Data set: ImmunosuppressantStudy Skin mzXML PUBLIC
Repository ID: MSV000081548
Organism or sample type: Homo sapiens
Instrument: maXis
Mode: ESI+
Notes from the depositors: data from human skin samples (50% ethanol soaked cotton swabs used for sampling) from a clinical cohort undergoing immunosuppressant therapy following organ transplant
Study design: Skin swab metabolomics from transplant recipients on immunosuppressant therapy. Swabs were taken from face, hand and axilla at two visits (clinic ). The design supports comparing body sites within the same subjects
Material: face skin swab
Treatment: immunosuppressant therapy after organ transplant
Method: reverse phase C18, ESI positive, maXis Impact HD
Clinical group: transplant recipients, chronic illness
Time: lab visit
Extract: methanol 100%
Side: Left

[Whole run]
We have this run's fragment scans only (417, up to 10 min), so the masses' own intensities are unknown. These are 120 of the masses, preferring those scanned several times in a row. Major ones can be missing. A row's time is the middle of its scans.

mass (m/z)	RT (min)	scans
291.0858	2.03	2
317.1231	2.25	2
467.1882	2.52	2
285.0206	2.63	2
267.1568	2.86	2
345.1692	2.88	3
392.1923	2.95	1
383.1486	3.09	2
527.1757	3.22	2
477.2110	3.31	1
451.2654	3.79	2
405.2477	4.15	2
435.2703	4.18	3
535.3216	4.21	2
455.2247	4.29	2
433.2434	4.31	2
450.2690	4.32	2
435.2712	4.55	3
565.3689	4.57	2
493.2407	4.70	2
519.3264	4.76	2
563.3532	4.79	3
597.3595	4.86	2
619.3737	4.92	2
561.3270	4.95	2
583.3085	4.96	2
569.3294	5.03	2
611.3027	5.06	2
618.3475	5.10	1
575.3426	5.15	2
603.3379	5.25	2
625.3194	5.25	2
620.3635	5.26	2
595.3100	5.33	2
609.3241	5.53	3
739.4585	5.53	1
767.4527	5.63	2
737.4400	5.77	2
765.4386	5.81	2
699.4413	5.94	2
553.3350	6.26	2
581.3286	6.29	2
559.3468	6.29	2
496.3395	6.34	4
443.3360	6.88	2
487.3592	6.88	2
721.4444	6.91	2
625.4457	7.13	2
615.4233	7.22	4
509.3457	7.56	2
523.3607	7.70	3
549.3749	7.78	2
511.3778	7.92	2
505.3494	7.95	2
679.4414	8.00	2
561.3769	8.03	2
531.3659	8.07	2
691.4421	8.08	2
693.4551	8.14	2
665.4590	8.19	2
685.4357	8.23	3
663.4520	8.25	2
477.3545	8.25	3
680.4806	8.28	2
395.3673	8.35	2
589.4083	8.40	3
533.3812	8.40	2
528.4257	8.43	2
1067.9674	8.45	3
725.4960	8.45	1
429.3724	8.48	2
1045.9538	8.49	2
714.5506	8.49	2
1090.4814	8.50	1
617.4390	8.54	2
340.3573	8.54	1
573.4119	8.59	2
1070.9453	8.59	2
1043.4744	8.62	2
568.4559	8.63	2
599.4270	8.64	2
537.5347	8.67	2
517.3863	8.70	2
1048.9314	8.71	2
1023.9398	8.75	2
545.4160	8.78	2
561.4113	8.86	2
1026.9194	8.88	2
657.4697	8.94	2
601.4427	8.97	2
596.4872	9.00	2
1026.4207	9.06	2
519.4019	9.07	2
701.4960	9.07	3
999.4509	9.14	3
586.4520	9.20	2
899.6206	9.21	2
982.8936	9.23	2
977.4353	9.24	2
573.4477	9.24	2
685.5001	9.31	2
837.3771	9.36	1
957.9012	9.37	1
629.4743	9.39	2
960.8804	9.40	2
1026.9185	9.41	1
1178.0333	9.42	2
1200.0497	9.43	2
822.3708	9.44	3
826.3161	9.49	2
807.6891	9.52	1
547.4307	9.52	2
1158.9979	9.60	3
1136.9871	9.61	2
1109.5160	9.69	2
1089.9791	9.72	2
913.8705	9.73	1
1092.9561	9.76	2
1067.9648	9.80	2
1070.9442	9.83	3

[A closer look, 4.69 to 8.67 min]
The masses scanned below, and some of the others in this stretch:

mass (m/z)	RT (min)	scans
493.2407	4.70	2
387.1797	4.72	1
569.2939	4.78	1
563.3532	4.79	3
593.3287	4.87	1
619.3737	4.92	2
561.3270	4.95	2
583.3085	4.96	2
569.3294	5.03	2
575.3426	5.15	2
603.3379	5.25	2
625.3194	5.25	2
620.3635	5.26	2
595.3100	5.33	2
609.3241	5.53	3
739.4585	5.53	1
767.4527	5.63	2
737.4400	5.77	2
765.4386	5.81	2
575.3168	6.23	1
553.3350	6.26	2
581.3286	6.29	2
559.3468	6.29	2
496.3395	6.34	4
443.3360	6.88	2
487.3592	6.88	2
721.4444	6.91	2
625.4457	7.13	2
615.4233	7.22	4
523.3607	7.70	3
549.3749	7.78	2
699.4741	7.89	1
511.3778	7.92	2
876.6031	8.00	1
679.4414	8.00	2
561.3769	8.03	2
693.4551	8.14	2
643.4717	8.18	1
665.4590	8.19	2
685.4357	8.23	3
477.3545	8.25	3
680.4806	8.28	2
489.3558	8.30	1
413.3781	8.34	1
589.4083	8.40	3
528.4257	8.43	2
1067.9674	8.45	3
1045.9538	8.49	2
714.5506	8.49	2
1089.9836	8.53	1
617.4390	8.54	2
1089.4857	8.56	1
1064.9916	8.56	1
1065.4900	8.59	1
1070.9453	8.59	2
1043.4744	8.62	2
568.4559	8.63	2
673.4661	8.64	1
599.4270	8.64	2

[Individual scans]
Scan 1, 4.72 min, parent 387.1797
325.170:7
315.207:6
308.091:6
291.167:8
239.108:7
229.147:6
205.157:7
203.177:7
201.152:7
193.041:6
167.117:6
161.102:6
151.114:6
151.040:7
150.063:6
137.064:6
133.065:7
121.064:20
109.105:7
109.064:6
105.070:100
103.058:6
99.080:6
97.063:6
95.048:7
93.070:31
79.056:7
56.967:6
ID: Tentatively Cc1ccc(C2OC3COC(c4ccc(C)cc4)OC3C(C(O)CO)O2)cc1 (C22H26O6, [M+H]+). Confidence 0.50.
Candidates for C22H26O6 [M+H]+, with the chance of each:
0.50 Cc1ccc(C2OC3COC(c4ccc(C)cc4)OC3C(C(O)CO)O2)cc1
0.08 Cc1cccc(C2OC3COC(c4cccc(C)c4)OC3C(C(O)CO)O2)c1
0.05 Cc1ccc(C2OC3COC(c4ccccc4C)OC3C(C(O)CO)O2)cc1
0.37 other
Annotated peaks:
93.070 = C7H9+
99.080 = C6H11O+
105.070 = C8H9+
109.064 = C7H9O+
121.064 = C8H9O+
133.065 = C9H9O+
239.108 = C16H15O2+

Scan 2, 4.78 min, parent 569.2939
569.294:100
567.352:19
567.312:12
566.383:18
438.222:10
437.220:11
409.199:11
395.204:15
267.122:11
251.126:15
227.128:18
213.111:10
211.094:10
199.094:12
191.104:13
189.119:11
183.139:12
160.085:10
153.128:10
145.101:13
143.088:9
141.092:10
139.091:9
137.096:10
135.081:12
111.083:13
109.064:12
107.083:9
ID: Tentative composition C27H46NaO11+. Another ion of the same compound would help confirm this. Confidence 0.80.
Annotated peaks:
109.064 = C7H9O+
135.081 = C9H11O+
137.096 = C9H13O+
141.092 = C8H13O2+
145.101 = C11H13+
153.128 = C10H17O+
183.139 = C11H19O2+
191.104 = C10H16NaO2+
199.094 = C8H16NaO4+
211.094 = C9H16NaO4+
213.111 = C11H17O4+
227.128 = C12H19O4+
267.122 = C14H19O5+
438.222 = C21H35NaO8+•
569.294 = C27H46NaO11+ (precursor)

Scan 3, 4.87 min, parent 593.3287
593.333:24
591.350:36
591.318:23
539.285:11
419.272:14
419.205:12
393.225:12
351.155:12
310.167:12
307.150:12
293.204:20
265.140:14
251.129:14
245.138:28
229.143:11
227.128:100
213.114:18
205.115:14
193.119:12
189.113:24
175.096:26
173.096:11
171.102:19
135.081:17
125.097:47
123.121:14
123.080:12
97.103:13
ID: Small ions: 135.081 C9H11O+, 125.097 C8H13O+.

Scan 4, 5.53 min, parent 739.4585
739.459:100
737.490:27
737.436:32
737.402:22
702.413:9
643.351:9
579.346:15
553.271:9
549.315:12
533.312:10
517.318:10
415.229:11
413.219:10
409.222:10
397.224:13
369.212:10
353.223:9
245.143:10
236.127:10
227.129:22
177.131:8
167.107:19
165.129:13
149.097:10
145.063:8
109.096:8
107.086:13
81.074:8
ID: Small ions: 149.097 C10H13O+, 107.086 C8H11+.

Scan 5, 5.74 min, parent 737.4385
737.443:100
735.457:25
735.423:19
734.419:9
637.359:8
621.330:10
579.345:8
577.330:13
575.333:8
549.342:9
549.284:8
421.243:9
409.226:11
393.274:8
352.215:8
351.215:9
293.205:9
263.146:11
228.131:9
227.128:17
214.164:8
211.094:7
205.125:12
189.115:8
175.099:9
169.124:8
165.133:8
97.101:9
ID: Small ions: 97.101 C7H13+.

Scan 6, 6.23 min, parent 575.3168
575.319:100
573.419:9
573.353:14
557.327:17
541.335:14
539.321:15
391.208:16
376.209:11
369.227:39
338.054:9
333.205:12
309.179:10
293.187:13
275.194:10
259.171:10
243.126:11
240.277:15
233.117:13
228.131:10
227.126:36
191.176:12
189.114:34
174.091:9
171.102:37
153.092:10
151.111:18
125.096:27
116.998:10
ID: Small ions: 171.102 C9H15O3+, 153.092 C9H13O2+.

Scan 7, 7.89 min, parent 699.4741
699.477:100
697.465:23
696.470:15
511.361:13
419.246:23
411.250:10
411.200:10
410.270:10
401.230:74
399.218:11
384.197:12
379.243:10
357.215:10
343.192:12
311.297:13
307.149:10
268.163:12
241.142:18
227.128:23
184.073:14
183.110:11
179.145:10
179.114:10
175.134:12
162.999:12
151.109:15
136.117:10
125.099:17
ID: Unassigned.

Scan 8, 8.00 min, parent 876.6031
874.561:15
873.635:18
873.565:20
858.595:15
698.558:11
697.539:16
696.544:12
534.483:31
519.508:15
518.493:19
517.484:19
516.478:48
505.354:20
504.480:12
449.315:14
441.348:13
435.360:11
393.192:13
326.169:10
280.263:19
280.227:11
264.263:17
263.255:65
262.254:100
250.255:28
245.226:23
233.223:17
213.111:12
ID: A weak lead: Hex2Cer 34:2;O3, C46H85NO14, [M+H]+. A better scan would help confirm this. Confidence 0.64.
Annotated peaks:
213.111 = C11H17O4+
245.226 = C18H29+
250.255 = C17H32N+
262.254 = C18H32N+
280.227 = C17H30NO2+
280.263 = C18H34NO+
326.169 = C24H22O+•
393.192 = C21H29O7+
435.360 = C31H47O+
449.315 = C26H43NO5+•
504.480 = C33H62NO2+
516.478 = C34H62NO2+
518.493 = C34H64NO2+
696.544 = C40H74NO8+
697.539 = C44H73O6+
698.558 = C40H76NO8+
858.595 = C46H84NO13+ (H2O lost)

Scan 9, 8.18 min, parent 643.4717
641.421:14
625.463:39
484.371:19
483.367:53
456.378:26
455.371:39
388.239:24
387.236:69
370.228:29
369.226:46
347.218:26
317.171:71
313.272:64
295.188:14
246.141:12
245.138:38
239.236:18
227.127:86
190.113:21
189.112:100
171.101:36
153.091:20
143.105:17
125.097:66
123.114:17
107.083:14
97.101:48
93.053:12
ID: Precursor loses H2O to 625.463. Tentative formulas, best first: C36H68O7P+ 0.74. Top candidate: [M+H]+ of C36H67O7P. Assuming C36H68O7P+: fragment formulas: 625.463 C36H66O6P+, 317.171 C12H30O7P+, 313.272 C19H37O3+, 239.236 C16H31O+, 227.127 C12H19O4+, 189.112 C9H17O4+, 171.101 C9H15O3+, 153.091 C9H13O2+, 125.097 C8H13O+, 97.101 C7H13+.

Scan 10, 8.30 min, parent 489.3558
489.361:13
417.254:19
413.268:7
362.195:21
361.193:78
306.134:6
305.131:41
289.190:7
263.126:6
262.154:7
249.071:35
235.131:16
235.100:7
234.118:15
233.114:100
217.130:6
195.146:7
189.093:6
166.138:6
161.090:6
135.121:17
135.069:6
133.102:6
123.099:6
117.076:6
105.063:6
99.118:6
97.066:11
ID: Tentative composition C28H50NaO5+. Much of the strong signal is not assigned to this ion.

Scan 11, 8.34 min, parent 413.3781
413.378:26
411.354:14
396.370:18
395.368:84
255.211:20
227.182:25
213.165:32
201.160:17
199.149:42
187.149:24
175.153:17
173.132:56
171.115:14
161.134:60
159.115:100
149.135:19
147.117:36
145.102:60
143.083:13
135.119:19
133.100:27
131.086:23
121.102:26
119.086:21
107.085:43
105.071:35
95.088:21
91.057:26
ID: Ion formula C29H49O+; adduct and structure open. Confidence 0.99. Class: Steroids and steroid derivatives.
Annotated peaks:
105.071 = C8H9+
107.085 = C8H11+
119.086 = C9H11+
121.102 = C9H13+
131.086 = C10H11+
133.100 = C10H13+
145.102 = C11H13+
147.117 = C11H15+
173.132 = C13H17+
187.149 = C14H19+
199.149 = C15H19+
213.165 = C16H21+
255.211 = C19H27+
395.368 = C29H47+ (H2O lost)
413.378 = C29H49O+ (precursor)

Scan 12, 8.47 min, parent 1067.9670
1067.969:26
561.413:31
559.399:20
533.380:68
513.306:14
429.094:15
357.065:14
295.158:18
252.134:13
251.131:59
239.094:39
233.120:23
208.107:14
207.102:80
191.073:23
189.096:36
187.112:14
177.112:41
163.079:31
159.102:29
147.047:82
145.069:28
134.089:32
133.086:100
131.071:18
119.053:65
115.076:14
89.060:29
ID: Small ions: 159.102 C8H15O3+, 133.086 C6H13O3+, 131.071 C6H11O3+, 89.060 C4H9O2+. Often a marker: 133.086 (polyethylene glycol unit), 89.060 (polyethylene glycol unit); isomers are possible.

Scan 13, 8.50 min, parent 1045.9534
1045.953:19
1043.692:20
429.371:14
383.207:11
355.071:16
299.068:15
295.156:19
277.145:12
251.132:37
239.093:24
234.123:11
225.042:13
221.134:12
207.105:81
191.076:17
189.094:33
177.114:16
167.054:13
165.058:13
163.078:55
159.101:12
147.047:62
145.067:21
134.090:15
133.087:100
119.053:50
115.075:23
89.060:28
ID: Small ions: 133.087 C6H13O3+, 89.060 C4H9O2+. Often a marker: 133.087 (polyethylene glycol unit), 89.060 (polyethylene glycol unit); isomers are possible.

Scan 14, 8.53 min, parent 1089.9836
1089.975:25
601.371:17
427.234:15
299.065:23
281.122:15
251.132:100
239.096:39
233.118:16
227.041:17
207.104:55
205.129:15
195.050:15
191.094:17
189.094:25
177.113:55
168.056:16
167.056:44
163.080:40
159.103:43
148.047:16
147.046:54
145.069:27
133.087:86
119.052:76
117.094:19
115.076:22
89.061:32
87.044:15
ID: Small ions: 115.076 C6H11O2+, 89.061 C4H9O2+, 87.044 C4H7O2+. Often a marker: 89.061 (polyethylene glycol unit); isomers are possible.

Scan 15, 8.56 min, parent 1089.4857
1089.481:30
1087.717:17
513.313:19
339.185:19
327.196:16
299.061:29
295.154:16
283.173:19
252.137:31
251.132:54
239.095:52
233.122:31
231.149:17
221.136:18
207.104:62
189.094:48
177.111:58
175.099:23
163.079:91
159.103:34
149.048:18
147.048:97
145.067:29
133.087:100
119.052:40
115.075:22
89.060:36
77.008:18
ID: Small ions: 133.087 C6H13O3+, 89.060 C4H9O2+. Often a marker: 133.087 (polyethylene glycol unit), 89.060 (polyethylene glycol unit); isomers are possible.

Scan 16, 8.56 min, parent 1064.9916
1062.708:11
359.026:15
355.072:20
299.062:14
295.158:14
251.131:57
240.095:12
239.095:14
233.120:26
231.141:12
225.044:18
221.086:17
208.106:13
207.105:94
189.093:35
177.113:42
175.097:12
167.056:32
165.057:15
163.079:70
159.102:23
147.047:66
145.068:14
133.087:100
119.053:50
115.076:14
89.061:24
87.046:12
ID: Small ions: 159.102 C8H15O3+, 115.076 C6H11O2+.

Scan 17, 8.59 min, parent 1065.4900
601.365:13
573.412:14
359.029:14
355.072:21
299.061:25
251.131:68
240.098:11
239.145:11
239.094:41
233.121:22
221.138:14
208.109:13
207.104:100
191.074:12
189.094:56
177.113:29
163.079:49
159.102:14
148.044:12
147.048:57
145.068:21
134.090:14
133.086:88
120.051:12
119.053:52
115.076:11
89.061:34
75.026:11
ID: Small ions: 159.102 C8H15O3+, 133.086 C6H13O3+, 115.076 C6H11O2+, 89.061 C4H9O2+. Often a marker: 133.086 (polyethylene glycol unit), 89.061 (polyethylene glycol unit); isomers are possible.

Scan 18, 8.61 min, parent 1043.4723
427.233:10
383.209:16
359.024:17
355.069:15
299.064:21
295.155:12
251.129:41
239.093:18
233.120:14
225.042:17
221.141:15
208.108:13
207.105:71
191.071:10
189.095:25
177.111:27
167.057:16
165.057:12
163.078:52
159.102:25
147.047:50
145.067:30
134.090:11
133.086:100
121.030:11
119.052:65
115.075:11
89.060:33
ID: Small ions: 159.102 C8H15O3+, 89.060 C4H9O2+. Often a marker: 89.060 (polyethylene glycol unit); isomers are possible.

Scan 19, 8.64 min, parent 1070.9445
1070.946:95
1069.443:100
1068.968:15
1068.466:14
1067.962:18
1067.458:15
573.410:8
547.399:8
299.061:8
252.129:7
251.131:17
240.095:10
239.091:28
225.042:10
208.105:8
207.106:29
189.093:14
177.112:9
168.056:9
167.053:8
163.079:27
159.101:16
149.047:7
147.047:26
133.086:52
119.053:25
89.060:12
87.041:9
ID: Small ions: 89.060 C4H9O2+.

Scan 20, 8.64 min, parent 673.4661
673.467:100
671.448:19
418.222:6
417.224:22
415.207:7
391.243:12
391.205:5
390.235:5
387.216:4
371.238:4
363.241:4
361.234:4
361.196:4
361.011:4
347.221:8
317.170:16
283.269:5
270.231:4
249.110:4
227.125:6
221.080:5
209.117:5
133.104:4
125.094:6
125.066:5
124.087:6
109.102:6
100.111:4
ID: Small ions: 109.102 C8H13+, 100.111 C6H14N+.

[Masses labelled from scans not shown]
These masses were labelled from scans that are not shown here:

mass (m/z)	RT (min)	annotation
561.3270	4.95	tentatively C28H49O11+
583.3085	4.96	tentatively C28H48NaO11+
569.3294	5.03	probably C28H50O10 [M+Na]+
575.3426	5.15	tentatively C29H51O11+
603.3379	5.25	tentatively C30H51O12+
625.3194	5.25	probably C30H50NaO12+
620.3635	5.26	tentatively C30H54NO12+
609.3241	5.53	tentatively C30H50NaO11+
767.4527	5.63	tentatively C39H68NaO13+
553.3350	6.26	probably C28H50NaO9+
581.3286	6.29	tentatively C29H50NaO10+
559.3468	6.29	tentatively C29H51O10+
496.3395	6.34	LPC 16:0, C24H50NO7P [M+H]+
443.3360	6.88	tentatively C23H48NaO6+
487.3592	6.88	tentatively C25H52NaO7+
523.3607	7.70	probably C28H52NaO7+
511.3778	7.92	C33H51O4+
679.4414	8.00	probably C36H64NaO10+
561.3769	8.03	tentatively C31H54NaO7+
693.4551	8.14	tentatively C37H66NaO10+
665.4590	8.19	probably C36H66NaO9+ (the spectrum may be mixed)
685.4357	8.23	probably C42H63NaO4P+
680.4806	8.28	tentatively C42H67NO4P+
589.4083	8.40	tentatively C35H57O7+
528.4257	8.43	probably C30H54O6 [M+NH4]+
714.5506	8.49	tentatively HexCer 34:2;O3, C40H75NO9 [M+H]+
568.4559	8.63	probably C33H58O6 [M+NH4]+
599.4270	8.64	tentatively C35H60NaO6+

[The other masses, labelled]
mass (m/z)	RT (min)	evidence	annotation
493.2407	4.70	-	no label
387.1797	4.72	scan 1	tentatively Cc1ccc(C2OC3COC(c4ccc(C)cc4)OC3C(C(O)CO)O2)cc1, C22H26O6 [M+H]+
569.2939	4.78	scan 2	tentatively C27H46NaO11+
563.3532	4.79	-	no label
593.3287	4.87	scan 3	no label
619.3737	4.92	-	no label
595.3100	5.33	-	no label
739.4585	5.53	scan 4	no label
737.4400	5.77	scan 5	no label
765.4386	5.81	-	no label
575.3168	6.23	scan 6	no label
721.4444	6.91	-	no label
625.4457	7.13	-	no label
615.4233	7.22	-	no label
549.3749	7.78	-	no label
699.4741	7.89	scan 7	no label
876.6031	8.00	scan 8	tentatively Hex2Cer 34:2;O3, C46H85NO14 [M+H]+
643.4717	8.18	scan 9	no label
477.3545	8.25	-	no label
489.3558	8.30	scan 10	tentatively C28H50NaO5+ (the spectrum may be mixed)
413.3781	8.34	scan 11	C29H49O+
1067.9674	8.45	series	likely an ethoxylated polymer, in a series 44.026 Da apart in neutral mass
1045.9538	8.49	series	likely an ethoxylated polymer, in a series 44.026 Da apart in neutral mass
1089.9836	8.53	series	likely an ethoxylated polymer, in a series 44.026 Da apart in neutral mass
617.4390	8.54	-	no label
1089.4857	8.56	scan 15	no label
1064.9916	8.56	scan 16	no label
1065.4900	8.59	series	likely an ethoxylated polymer, in a series 44.026 Da apart in neutral mass
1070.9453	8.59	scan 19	no label
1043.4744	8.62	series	likely an ethoxylated polymer, in a series 44.026 Da apart in neutral mass
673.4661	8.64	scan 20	no label